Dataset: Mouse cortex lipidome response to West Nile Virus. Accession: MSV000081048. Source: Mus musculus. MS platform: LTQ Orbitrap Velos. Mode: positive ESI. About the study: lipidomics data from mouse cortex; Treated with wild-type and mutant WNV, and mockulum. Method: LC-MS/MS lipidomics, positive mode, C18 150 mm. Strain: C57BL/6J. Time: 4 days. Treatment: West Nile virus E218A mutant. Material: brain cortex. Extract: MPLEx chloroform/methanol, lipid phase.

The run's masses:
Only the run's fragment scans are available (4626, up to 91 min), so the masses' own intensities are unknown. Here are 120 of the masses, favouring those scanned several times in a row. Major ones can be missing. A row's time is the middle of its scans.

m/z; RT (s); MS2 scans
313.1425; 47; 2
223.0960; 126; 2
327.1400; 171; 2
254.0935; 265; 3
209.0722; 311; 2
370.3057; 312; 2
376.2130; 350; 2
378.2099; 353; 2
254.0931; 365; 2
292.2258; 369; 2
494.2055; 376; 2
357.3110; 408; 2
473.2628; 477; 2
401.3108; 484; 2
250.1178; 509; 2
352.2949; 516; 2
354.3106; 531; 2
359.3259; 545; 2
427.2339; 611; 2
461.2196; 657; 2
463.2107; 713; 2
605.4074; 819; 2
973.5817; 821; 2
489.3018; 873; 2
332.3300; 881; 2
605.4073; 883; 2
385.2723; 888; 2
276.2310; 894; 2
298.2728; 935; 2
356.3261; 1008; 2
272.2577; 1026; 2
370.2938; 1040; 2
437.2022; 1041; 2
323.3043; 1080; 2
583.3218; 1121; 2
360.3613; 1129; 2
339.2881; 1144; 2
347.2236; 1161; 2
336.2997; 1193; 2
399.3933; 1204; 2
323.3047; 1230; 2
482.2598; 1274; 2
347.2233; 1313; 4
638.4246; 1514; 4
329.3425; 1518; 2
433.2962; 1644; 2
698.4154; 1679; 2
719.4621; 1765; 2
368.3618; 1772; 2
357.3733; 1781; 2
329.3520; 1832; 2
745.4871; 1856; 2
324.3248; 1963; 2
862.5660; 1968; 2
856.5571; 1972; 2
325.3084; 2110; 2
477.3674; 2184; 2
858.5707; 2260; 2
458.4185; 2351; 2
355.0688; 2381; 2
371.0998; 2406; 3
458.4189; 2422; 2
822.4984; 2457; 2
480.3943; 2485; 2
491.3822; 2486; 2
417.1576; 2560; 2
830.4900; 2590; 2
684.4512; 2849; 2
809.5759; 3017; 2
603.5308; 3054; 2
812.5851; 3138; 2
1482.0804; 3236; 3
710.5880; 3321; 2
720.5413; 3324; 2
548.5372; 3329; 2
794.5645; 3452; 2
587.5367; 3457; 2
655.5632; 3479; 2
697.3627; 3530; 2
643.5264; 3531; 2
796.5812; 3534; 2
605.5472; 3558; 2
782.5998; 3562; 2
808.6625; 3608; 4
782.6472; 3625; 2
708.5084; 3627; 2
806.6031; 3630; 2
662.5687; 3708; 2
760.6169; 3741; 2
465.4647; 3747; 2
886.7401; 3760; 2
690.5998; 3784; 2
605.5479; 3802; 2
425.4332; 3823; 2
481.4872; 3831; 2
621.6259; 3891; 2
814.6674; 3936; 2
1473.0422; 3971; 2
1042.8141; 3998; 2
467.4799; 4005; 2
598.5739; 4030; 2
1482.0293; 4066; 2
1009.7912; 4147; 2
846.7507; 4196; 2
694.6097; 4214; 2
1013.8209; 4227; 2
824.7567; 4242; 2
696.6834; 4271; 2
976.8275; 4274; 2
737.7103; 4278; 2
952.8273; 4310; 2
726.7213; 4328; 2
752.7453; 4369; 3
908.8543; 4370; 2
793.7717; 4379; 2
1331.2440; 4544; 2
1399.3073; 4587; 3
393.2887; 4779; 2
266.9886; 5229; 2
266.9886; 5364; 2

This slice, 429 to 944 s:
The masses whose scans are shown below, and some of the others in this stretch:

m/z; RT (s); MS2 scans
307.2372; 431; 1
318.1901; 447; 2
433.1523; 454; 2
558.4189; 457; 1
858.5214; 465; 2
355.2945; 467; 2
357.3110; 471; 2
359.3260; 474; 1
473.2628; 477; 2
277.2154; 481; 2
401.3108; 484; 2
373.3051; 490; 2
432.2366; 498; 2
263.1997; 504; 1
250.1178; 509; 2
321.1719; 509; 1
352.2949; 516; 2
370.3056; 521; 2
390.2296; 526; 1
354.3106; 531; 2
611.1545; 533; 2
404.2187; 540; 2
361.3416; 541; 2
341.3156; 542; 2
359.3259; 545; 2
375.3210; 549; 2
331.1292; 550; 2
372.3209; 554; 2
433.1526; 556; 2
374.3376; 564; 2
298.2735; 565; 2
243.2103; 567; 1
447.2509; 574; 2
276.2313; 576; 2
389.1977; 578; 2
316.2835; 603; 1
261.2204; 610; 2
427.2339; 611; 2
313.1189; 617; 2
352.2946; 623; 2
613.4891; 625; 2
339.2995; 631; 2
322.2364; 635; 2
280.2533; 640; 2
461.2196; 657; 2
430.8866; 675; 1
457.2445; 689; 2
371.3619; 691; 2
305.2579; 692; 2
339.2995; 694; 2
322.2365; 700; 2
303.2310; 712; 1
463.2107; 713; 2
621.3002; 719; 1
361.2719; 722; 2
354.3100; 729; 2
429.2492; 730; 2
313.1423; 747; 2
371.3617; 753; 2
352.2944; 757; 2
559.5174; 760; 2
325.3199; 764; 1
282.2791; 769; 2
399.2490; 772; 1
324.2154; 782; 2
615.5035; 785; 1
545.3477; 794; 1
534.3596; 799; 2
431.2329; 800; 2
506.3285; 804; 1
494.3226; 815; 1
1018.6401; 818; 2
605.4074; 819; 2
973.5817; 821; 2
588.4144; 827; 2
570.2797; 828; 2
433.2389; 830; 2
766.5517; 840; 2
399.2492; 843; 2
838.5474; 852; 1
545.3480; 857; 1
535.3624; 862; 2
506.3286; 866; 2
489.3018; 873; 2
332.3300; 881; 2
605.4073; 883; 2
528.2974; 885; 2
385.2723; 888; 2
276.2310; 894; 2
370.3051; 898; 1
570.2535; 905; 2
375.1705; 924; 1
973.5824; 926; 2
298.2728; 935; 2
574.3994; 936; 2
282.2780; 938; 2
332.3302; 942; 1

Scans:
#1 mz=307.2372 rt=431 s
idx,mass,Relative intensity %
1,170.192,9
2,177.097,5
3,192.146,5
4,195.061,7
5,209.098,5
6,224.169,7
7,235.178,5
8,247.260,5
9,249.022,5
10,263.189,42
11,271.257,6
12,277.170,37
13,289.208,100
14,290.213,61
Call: Tentative composition C18H31N2O2+. This scan alone may not settle the call.

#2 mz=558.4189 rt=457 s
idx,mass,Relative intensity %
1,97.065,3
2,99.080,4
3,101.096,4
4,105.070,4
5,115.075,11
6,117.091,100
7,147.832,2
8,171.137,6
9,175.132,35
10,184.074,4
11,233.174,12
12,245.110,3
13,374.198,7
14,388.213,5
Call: [M+NH4]+ of C27H56O10; best candidate, uncertain: PPG (9), CC(O)COC(C)COC(C)COC(C)COC(C)COC(C)COC(C)COC(C)COC(C)CO. (p = 0.65). Likely class: Organooxygen compounds.
Peak formulas, by exact mass:
  115.075 = C6H11O2+
  117.091 = C6H13O2+
  171.137 = C10H19O2+
  175.132 = C9H19O3+
  233.174 = C12H25O4+
Candidates for C27H56O10 [M+NH4]+, with the chance of each:
  65% PPG (9), CC(O)COC(C)COC(C)COC(C)COC(C)COC(C)COC(C)COC(C)COC(C)CO
  35% other

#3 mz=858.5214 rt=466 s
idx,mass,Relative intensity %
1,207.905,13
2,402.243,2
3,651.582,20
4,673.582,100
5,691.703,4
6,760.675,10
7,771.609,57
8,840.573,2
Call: Ion formula C46H78NNaO10P+; adduct and structure open. This scan alone may not settle the call.

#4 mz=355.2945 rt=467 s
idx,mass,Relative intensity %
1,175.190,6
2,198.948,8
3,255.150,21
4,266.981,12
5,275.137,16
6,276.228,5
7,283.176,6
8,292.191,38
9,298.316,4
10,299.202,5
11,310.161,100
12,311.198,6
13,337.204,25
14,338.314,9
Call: Likely siloxane background ion. This scan alone may not settle the call. (p = 0.93)

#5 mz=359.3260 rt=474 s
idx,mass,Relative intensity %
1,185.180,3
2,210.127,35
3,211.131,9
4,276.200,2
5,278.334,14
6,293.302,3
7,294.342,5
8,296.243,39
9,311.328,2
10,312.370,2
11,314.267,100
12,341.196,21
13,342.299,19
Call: Tentative composition C20H43N2O3+. (p = 0.66).
Peak formulas, by exact mass:
  314.267 = C18H36NO3+ (loss of C2H7N)
  342.299 = C20H40NO3+ (loss of NH3)

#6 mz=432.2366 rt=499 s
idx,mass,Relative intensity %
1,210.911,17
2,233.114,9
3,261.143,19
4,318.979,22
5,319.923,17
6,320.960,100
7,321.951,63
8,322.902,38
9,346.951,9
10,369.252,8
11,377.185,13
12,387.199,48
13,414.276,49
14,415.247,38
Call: Tentative composition C24H34NO6+. This scan alone may not settle the call. Much of the strong signal is not assigned to this ion.

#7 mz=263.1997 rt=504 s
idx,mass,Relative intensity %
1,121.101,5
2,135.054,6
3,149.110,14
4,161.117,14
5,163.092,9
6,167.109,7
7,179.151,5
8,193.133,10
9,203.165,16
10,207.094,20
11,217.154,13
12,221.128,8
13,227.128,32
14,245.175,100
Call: Ion formula C17H27O2+; adduct and structure open. This scan alone may not settle the call. Much of the strong signal is not assigned to this ion.

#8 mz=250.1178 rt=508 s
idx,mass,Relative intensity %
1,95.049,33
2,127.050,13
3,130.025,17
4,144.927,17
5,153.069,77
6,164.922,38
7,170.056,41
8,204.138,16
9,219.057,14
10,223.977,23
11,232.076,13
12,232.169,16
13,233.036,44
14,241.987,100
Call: Low-mass fragments fit 170.056 C6H8N3O3+, 127.050 C5H7N2O2+, 95.049 C6H7O+.

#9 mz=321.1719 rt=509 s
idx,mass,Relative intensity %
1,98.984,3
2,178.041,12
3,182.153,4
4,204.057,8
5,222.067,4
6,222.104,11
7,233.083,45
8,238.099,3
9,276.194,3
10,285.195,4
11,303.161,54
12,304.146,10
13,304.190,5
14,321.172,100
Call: C18H26ClN2O+; most likely C18H25ClN2O as [M+H]+. No structure assigned. (p = 0.89).
Peak formulas, by exact mass:
  178.041 = C10H9ClN+
  182.153 = C11H20NO+
  204.057 = C12H11ClN+
  222.067 = C12H13ClNO+ (loss of C6H13N)
  222.104 = C13H17ClN+ (loss of C5H9NO)
  233.083 = C13H14ClN2+ (loss of C5H12O)
  238.099 = C13H17ClNO+ (loss of C5H9N)
  285.195 = C18H25N2O+ (loss of HCl)
  303.161 = C18H24ClN2+ (loss of H2O)
  304.146 = C18H23ClNO+ (loss of NH3)
  321.172 = precursor

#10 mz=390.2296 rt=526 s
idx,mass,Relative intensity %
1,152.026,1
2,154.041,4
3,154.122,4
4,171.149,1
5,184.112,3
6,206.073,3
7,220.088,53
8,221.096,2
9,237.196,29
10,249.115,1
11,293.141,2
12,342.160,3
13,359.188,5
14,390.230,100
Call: Low-mass fragments fit 154.122 C9H16NO+. Tentative formulas, best first: C22H33ClN3O+ 0.27.

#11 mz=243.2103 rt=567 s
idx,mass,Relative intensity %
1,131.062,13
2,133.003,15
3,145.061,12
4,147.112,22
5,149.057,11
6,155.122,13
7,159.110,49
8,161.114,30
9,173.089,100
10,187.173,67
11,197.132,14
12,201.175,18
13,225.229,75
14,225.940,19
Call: Tentative composition C18H27+. This scan alone may not settle the call. Much of the strong signal is not assigned to this ion.

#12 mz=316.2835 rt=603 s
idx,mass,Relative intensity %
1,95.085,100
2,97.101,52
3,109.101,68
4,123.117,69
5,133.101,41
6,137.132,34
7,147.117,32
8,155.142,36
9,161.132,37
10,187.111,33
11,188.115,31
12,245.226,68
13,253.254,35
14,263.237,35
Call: C18H38NO3+; most likely C18H34O3 as [M+NH4]+. No structure assigned. (p = 0.71).
Peak formulas, by exact mass:
  95.085 = C7H11+
  97.101 = C7H13+
  109.101 = C8H13+
  123.117 = C9H15+
  133.101 = C10H13+
  137.132 = C10H17+
  147.117 = C11H15+
  155.142 = C10H19O+
  161.132 = C12H17+
  245.226 = C18H29+
  263.237 = C18H31O+ (loss of 2 H2O + NH3)
Candidates for C18H34O3 [M+NH4]+, with the chance of each:
  18% FA 18:1+1O, CCCCCCCCC1OC1CCCCCCCC(=O)O
  8% 10-Oxooctadecanoic acid, CCCCCCCCC(=O)CCCCCCCCC(=O)O
  7% 9-Oxooctadecanoic acid, CCCCCCCCCC(=O)CCCCCCCC(=O)O
  67% other

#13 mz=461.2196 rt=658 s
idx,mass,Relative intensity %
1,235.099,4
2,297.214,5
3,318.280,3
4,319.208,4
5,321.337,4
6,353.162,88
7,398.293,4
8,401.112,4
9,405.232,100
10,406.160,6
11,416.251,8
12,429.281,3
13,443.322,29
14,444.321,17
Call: Tentative formulas, best first: C23H33N4O4S+ 0.08.

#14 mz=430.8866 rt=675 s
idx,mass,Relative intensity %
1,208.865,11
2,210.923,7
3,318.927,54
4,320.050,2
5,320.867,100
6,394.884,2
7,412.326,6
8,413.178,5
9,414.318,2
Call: Likely inorganic or metal-containing ion. This scan alone may not settle the call. (p = 0.78)

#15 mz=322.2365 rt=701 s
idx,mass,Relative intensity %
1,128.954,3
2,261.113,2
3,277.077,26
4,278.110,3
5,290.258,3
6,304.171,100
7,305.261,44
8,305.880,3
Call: Ion formula C19H32NO3+; adduct and structure open. This scan alone may not settle the call. Much of the strong signal is not assigned to this ion.

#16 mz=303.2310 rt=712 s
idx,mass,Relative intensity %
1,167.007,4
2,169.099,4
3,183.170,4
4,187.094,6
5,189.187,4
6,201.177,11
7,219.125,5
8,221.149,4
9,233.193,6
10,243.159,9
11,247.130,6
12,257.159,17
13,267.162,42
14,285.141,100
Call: Ion formula C20H31O2+; adduct and structure open. This scan alone may not settle the call. Much of the strong signal is not assigned to this ion.

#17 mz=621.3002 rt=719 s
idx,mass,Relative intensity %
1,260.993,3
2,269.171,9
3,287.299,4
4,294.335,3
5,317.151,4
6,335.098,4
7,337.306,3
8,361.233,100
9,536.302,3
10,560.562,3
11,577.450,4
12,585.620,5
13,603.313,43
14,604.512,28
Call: Tentative composition C29H50O12P+. This scan alone may not settle the call.

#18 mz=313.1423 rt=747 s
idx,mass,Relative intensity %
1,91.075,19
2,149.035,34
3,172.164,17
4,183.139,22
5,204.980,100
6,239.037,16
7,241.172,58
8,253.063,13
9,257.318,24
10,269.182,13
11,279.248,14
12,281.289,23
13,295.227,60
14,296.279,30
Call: Tentative composition C19H21O4+. This scan alone may not settle the call. Much of the strong signal is not assigned to this ion.

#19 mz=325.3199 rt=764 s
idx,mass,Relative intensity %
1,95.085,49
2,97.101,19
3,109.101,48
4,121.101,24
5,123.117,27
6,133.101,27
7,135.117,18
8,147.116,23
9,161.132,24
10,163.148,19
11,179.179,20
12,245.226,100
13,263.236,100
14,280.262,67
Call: Precursor loses C2H7N to 280.262. Low-mass fragments fit 123.117 C9H15+, 121.101 C9H13+, 109.101 C8H13+, 97.101 C7H13+, 95.085 C7H11+. Tentative formulas, best first: C20H41N2O+ 0.35.

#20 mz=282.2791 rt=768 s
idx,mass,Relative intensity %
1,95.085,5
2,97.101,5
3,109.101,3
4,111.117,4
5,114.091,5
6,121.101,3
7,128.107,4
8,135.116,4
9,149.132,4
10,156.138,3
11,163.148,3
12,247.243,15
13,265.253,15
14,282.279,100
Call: Ion formula C18H36NO+; adduct and structure open. (p = 0.97). Likely class: Fatty Acyls.
Peak formulas, by exact mass:
  95.085 = C7H11+
  97.101 = C7H13+
  109.101 = C8H13+
  111.117 = C8H15+
  114.091 = C6H12NO+
  121.101 = C9H13+
  128.107 = C7H14NO+
  135.116 = C10H15+
  149.132 = C11H17+
  156.138 = C9H18NO+
  282.279 = precursor

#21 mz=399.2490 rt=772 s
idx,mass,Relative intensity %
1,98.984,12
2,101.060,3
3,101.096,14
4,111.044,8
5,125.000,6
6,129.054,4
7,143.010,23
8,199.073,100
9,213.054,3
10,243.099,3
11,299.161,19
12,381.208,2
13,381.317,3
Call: [M+H]+ of C18H39O7P; best candidate, uncertain: Tri(butoxyethyl)phosphate, CCCCOCCOP(=O)(OCCOCCCC)OCCOCCCC. (p = 0.56). Likely class: Organic phosphoric acids and derivatives.
Peak formulas, by exact mass:
  98.984 = H4O4P+
  101.096 = C6H13O+
  111.044 = C6H7O2+
  125.000 = C2H6O4P+
  143.010 = C2H8O5P+
  199.073 = C6H16O5P+
  299.161 = C12H28O6P+
Candidates for C18H39O7P [M+H]+, with the chance of each:
  56% Tri(butoxyethyl)phosphate, CCCCOCCOP(=O)(OCCOCCCC)OCCOCCCC
  44% other

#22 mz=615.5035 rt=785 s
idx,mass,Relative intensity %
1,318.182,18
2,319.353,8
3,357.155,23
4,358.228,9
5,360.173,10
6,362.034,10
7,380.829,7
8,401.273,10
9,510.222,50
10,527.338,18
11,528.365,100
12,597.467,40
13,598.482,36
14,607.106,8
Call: Tentative composition C36H68N2NaO4+. Another ion of the same compound would help confirm this. Much of the strong signal is not assigned to this ion.

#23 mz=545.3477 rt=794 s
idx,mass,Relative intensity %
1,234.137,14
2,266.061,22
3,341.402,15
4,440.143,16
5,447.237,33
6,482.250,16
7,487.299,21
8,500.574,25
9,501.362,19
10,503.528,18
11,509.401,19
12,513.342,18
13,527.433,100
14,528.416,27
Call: Tentative composition C31H50N2O4P+. Another ion of the same compound would help confirm this.

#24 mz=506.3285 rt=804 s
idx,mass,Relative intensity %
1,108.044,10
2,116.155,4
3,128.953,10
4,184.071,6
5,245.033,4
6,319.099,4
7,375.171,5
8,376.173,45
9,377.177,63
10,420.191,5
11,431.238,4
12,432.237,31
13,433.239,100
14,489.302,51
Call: Tentative composition C29H47NO4P+. What was isolated is the M+2 isotope of that ion.

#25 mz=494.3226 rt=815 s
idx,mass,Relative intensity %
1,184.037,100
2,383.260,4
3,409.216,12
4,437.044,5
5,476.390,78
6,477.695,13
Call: Tentatively the lipid LPC 16:1 (C24H48NO7P, [M+H]+).

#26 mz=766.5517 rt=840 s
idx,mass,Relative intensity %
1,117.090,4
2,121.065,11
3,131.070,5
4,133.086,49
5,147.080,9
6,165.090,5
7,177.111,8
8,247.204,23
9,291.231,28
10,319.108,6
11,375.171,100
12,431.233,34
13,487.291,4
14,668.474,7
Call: Low-mass fragments fit 133.086 C6H13O3+, 121.065 C8H9O+. Possible markers: 133.086 (polyethylene glycol unit).

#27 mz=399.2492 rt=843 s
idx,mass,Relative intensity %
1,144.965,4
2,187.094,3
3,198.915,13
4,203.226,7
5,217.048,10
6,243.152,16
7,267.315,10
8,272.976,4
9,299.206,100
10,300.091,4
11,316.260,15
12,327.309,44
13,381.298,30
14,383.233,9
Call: Tentative composition C18H40O7P+. This scan alone may not settle the call.

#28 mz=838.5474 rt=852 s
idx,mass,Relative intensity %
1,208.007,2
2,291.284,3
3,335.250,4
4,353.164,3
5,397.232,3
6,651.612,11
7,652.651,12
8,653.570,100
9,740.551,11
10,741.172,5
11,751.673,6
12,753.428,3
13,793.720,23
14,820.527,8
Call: Tentative composition C46H79NO10P+. What was isolated is the M+2 isotope of that ion.

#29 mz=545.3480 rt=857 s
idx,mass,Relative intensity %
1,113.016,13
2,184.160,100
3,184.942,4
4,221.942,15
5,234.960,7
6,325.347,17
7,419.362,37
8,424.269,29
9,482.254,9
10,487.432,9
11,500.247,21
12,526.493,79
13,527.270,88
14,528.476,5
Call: Tentative composition C31H50N2O4P+. Another ion of the same compound would help confirm this. Much of the strong signal is not assigned to this ion.

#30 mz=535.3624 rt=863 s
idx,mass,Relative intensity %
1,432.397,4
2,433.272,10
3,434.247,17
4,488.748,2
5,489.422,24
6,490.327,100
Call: Tentative formulas, best first: C31H51O7+ 0.08.

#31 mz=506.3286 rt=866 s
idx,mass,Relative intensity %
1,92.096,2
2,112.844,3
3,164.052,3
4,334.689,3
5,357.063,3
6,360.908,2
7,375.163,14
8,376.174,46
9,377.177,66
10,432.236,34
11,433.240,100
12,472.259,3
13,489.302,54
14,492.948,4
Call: Precursor loses NH3 to 489.302.

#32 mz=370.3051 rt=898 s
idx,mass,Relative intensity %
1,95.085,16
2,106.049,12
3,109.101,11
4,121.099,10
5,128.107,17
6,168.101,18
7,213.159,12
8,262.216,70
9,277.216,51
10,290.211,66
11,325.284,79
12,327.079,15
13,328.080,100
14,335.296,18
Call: Precursor loses CH3NO to 325.284. Low-mass fragments fit 128.107 C7H14NO+, 109.101 C8H13+, 106.049 C3H8NO3+, 95.085 C7H11+.

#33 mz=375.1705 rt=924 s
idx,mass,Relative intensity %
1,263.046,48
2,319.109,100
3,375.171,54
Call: Tentative composition C21H28O4P+. May be an in-source fragment. (p = 0.52).
Peak formulas, by exact mass:
  263.046 = C13H12O4P+
  319.109 = C17H20O4P+ (loss of C4H8)
  375.171 = precursor

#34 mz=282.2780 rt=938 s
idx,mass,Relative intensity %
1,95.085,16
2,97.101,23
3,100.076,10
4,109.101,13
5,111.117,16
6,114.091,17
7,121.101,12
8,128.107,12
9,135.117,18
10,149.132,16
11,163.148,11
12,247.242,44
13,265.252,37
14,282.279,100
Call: Tentatively the lipid FA 18:1 amide (C18H35NO, [M+H]+). (p = 0.53).
Peak formulas, by exact mass:
  95.085 = C7H11+
  97.101 = C7H13+
  100.076 = C5H10NO+
  109.101 = C8H13+
  111.117 = C8H15+
  114.091 = C6H12NO+
  121.101 = C9H13+
  128.107 = C7H14NO+
  135.117 = C10H15+
  149.132 = C11H17+
  247.242 = C18H31+ (loss of H2O + NH3)
  265.252 = C18H33O+ (loss of NH3)
  282.279 = precursor

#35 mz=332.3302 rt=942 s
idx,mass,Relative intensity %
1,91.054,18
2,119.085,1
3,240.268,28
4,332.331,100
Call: [M]+ of C23H42N; a weak lead is Benzyl-dimethyl-tetradecylammonium, CCCCCCCCCCCCCC[N+](C)(C)Cc1ccccc1 or something close to it. (p = 0.65). Likely class: Benzene and substituted derivatives.
Peak formulas, by exact mass:
  91.054 = C7H7+
  240.268 = C16H34N+ (loss of C7H8)
  332.331 = precursor

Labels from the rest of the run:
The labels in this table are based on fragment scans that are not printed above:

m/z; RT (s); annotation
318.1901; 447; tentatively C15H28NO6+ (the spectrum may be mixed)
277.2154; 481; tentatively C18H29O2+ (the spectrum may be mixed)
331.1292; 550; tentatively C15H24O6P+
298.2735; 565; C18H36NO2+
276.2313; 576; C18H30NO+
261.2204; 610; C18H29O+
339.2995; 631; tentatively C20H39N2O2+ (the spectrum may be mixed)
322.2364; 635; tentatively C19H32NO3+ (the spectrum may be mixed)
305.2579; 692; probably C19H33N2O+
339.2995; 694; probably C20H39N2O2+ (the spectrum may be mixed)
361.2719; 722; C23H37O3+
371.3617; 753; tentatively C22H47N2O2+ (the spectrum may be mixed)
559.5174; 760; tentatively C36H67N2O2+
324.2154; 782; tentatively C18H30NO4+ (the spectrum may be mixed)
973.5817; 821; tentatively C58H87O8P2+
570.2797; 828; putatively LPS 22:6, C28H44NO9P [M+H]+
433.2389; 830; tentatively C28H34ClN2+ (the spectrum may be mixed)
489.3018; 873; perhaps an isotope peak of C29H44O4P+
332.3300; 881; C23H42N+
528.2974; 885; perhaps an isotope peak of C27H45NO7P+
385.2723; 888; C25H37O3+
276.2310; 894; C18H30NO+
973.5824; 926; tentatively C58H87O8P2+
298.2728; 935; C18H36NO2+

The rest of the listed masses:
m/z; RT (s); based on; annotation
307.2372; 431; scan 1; tentatively C18H31N2O2+
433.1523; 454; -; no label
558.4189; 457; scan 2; tentatively PPG (9), C27H56O10 [M+NH4]+, usually a lab contaminant
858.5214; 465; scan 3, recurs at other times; probably C46H78NNaO10P+ (perhaps background, or a peak's tail)
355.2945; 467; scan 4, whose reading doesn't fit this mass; no label
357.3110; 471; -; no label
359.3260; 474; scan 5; tentatively C20H43N2O3+
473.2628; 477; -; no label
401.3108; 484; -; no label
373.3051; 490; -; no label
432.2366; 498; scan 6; tentatively C24H34NO6+ (the spectrum may be mixed)
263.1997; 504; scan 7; probably C17H27O2+ (the spectrum may be mixed)
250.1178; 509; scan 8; no label
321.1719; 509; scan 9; probably C18H25ClN2O [M+H]+
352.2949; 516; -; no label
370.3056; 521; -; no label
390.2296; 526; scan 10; no label
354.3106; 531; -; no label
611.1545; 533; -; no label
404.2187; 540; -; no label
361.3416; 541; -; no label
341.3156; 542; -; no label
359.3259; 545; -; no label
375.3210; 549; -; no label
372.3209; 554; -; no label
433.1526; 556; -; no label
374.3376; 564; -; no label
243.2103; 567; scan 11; tentatively C18H27+ (the spectrum may be mixed)
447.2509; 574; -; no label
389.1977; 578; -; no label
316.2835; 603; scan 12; probably C18H34O3 [M+NH4]+
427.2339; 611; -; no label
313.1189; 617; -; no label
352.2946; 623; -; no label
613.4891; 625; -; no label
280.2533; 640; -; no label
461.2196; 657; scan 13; no label
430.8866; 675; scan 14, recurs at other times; probably an inorganic or metal-containing ion (perhaps background, or a peak's tail)
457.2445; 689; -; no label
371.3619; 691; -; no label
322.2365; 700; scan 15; probably C19H32NO3+ (the spectrum may be mixed)
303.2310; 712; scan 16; probably C20H31O2+ (the spectrum may be mixed)
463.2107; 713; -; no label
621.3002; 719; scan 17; tentatively C29H50O12P+
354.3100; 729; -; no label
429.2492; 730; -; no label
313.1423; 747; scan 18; tentatively C19H21O4+ (the spectrum may be mixed)
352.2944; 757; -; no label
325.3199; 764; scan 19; no label
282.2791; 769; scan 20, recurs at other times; C18H36NO+ (perhaps background, or a peak's tail)
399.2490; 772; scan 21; tentatively Tri(butoxyethyl)phosphate, C18H39O7P [M+H]+, usually a lab contaminant
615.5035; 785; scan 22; tentatively C36H68N2NaO4+ (the spectrum may be mixed)
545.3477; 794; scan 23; tentatively C31H50N2O4P+
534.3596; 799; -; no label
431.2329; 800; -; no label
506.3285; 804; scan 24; perhaps an isotope peak of C29H47NO4P+
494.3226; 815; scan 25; tentatively LPC 16:1, C24H48NO7P [M+H]+
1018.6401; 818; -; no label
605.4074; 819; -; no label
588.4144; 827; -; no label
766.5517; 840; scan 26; no label
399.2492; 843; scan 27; tentatively C18H40O7P+
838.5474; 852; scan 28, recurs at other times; perhaps an isotope peak of C46H79NO10P+ (perhaps background, or a peak's tail)
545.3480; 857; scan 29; tentatively C31H50N2O4P+ (the spectrum may be mixed)
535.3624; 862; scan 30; no label
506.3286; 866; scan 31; no label
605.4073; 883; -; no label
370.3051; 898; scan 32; no label
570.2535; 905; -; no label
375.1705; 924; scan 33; tentatively C21H28O4P+
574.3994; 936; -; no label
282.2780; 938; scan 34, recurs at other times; tentatively FA 18:1 amide, C18H35NO [M+H]+, usually a lab contaminant (perhaps background, or a peak's tail)
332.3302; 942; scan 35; tentatively Benzyl-dimethyl-tetradecylammonium or an isomer, C23H42N [M]+, usually a lab contaminant